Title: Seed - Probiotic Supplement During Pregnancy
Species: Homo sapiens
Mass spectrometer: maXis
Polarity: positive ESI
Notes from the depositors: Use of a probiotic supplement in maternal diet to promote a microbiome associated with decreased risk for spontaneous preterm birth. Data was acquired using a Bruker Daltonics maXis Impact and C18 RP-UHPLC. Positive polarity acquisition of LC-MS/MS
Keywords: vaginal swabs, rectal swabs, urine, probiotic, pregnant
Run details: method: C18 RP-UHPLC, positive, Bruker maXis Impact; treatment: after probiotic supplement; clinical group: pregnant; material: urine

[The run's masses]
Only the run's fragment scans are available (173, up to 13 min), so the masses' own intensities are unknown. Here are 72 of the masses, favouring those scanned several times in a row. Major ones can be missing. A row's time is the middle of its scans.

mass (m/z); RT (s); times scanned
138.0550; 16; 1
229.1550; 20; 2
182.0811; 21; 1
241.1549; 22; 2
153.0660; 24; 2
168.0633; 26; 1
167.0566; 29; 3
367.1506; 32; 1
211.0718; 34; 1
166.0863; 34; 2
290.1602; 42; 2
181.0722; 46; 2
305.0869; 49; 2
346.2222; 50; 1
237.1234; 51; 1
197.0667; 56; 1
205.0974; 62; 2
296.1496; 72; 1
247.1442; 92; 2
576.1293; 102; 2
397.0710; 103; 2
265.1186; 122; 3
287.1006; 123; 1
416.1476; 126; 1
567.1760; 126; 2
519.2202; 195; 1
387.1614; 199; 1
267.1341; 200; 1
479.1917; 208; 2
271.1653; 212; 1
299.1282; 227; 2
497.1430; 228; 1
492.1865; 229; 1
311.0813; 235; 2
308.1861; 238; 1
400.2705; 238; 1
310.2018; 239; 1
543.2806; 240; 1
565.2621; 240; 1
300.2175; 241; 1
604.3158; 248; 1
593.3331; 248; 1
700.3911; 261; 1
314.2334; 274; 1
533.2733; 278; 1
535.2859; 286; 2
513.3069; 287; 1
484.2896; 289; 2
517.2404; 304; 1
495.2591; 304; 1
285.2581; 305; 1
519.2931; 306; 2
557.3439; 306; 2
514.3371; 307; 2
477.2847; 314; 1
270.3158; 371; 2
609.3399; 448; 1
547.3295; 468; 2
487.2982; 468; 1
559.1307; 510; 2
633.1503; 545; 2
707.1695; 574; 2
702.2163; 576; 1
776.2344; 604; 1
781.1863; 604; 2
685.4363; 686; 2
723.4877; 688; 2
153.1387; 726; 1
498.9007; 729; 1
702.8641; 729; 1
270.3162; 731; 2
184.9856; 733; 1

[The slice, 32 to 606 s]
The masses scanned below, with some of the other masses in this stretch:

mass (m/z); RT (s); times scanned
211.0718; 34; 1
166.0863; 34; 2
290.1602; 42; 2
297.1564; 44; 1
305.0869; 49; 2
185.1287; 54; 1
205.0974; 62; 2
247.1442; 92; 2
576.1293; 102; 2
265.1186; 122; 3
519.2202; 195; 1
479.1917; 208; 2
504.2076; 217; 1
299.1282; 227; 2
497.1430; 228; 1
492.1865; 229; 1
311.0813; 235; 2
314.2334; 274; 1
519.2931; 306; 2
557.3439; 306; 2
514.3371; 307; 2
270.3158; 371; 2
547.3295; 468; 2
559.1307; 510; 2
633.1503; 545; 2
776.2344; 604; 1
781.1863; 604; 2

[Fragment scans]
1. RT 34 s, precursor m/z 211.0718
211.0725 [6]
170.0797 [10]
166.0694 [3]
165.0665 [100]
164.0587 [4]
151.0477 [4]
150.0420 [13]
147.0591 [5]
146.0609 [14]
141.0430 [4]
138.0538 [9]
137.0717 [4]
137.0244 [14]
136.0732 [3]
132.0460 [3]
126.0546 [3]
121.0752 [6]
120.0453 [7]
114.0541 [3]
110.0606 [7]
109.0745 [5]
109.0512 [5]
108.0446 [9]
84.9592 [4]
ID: Ion C9H11N2O4+, likely [M+H]+ of C9H10N2O4; structure open. Class: Carboxylic acids and derivatives. This scan alone may not settle the call.
Candidates for C9H10N2O4 [M+H]+, with the chance of each: 2-[(1-methyl-6-oxopyridine-3-carbonyl)amino]acetic acid, Cn1cc(C(=O)NCC(=O)O)ccc1=O 19% | something else 81%
Peak assignments: 108.0446 C6H6NO+ | 110.0606 C6H8NO+ | 120.0453 C7H6NO+ (loss of C2H5NO3) | 121.0752 C7H9N2+ (loss of C2H2O4) | 150.0420 C7H6N2O2+• | 165.0665 C8H9N2O2+ (loss of CH2O2) | 211.0725 precursor

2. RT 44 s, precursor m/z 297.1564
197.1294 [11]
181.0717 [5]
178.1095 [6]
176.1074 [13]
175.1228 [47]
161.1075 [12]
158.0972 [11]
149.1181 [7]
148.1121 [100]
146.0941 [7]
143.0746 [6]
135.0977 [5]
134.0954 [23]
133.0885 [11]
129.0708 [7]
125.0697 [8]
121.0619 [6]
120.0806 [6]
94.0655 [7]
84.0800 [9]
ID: Fragments with one fitting formula: 161.1075 C10H13N2+, 148.1121 C10H14N+, 120.0806 C8H10N+, 94.0655 C6H8N+. Tentative formulas, best first: C13H21N4O4+ 0.20.

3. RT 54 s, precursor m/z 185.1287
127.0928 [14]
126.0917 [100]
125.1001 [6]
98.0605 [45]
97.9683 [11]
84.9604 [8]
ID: [M+H]+ of C9H16N2O2, probably N-[3-(2-oxopyrrolidin-1-yl)propyl]acetamide, CC(=O)NCCCN1CCCC1=O.
Candidates for C9H16N2O2 [M+H]+, with the chance of each: N-[3-(2-oxopyrrolidin-1-yl)propyl]acetamide, CC(=O)NCCCN1CCCC1=O 73% | something else 27%
Peak assignments: 98.0605 C5H8NO+ (loss of C4H9NO) | 126.0917 C7H12NO+ (piece *CCCN1CCCC1=O)

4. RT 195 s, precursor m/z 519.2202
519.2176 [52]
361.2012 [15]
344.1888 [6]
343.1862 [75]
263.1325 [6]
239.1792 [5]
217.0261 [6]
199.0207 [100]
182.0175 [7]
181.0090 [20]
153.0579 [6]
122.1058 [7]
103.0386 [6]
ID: Ion C25H36NaO10+, likely [M+Na]+ of C25H36O10; structure open.
Peak assignments: 103.0386 C4H7O3+ | 199.0207 C6H8NaO6+ | 239.1792 C18H23+ | 361.2012 C21H29O5+ | 519.2176 precursor

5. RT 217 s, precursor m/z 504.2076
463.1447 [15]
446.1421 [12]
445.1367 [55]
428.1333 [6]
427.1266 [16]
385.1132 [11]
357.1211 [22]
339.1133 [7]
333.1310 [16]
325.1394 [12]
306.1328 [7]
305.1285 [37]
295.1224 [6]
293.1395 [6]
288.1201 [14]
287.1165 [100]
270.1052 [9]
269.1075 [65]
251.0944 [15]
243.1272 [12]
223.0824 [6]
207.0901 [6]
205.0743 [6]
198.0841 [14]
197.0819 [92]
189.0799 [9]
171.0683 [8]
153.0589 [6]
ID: Composition C22H34NO12+; not identified further. This scan alone may not settle the call.

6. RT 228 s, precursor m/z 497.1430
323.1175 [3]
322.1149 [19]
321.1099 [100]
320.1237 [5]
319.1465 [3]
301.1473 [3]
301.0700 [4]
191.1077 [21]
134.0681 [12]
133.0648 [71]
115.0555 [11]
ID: [M+Na]+ of C24H26O10; a weak lead is Enterolactone 3'-glucuronide, O=C1OCC(Cc2cccc(O)c2)C1Cc1cccc(OC2OC(C(=O)O)C(O)C(O)C2O)c1 or something close to it.
Candidates for C24H26O10 [M+Na]+, with the chance of each: Enterolactone 3'-glucuronide, O=C1OCC(Cc2cccc(O)c2)C1Cc1cccc(OC2OC(C(=O)O)C(O)C(O)C2O)c1 18% | Enterolactone 3''-glucuronide, O=C1OCC(Cc2cccc(OC3OC(C(=O)O)C(O)C(O)C3O)c2)C1Cc1cccc(O)c1 6% | something else 76%
Peak assignments: 133.0648 C9H9O+ | 301.0700 C16H13O6+ | 321.1099 C18H18NaO4+

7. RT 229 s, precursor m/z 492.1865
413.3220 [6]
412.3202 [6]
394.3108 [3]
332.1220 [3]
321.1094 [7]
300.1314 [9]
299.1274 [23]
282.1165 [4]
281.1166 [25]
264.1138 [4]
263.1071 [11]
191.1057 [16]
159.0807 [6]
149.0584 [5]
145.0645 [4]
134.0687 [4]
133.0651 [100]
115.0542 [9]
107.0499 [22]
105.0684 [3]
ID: Appears at about the same time as scan 6, and together they fit one molecule, C24H26O10, as [M+Na]+ there and [M+NH4]+ here. Going by this scan only: [M+NH4]+ of C24H26O10; a weak lead is Enterolactone 3''-glucuronide, O=C1OCC(Cc2cccc(OC3OC(C(=O)O)C(O)C(O)C3O)c2)C1Cc1cccc(O)c1 or something close to it. Class: Lignan glycosides.
Candidates for C24H26O10 [M+NH4]+, with the chance of each: Enterolactone 3''-glucuronide, O=C1OCC(Cc2cccc(OC3OC(C(=O)O)C(O)C(O)C3O)c2)C1Cc1cccc(O)c1 26% | Enterolactone 3'-glucuronide, O=C1OCC(Cc2cccc(O)c2)C1Cc1cccc(OC2OC(C(=O)O)C(O)C(O)C2O)c1 24% | something else 50%
Peak assignments: 107.0499 C7H7O+ | 115.0542 C9H7+ | 133.0651 C9H9O+ | 145.0645 C10H9O+ | 159.0807 C11H11O+ | 263.1071 C18H15O2+ | 281.1166 C18H17O3+ | 299.1274 C18H19O4+

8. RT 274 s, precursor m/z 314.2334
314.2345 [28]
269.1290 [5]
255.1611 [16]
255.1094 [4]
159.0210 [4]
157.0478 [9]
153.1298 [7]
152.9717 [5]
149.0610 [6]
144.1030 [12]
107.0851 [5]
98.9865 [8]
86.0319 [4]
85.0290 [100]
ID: Composition C17H32NO4+; not identified further. Class: Fatty Acyls. This scan alone may not settle the call.
Peak assignments: 85.0290 C4H5O2+ | 107.0851 C8H11+ | 314.2345 precursor

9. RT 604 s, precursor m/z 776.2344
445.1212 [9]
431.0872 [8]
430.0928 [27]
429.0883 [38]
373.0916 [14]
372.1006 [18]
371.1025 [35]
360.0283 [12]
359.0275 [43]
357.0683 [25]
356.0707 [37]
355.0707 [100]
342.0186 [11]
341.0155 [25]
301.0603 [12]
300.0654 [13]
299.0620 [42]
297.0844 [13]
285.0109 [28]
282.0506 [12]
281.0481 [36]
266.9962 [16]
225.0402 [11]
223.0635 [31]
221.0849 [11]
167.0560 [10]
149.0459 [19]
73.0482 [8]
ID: Fragments with one fitting formula: 167.0560 C6H7N4O2+, 149.0459 C6H5N4O+.

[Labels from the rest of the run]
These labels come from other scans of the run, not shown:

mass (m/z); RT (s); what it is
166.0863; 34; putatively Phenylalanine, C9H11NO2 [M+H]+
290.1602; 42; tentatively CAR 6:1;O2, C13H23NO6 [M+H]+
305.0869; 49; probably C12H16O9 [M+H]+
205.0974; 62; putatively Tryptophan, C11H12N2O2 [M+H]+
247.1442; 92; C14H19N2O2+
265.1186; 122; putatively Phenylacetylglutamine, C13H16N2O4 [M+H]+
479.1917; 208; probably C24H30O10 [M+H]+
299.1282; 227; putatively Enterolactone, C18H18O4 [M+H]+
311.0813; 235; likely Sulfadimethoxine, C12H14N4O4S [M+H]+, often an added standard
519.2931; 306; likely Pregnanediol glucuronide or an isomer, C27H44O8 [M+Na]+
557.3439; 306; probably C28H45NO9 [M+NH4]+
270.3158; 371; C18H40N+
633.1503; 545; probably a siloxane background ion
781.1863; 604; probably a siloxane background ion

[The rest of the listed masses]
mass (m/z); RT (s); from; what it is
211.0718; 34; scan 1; probably C9H10N2O4 [M+H]+
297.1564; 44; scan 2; not assigned
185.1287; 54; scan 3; likely N-[3-(2-oxopyrrolidin-1-yl)propyl]acetamide, C9H16N2O2 [M+H]+
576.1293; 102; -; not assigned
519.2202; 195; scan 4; probably C25H36O10 [M+Na]+
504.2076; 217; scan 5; probably C22H34NO12+
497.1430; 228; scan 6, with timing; tentatively Enterolactone 3'-glucuronide or an isomer, C24H26O10 [M+Na]+, though it may just be [M+Na]+ of the molecule that gives 492.1865 (tentatively Enterolactone 3''-glucuronide or an isomer)
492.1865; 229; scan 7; tentatively Enterolactone 3''-glucuronide or an isomer, C24H26O10 [M+NH4]+
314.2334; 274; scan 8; probably C17H32NO4+
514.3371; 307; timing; probably [M+NH4]+ of the molecule that gives 519.2931 (likely Pregnanediol glucuronide or an isomer)
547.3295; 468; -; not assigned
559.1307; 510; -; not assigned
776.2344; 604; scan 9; not assigned

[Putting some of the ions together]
- At 306 s, 2 masses probably come from one molecule, likely Pregnanediol glucuronide or an isomer (C27H44O8): 519.2931 [M+Na]+ and 514.3371 [M+NH4]+.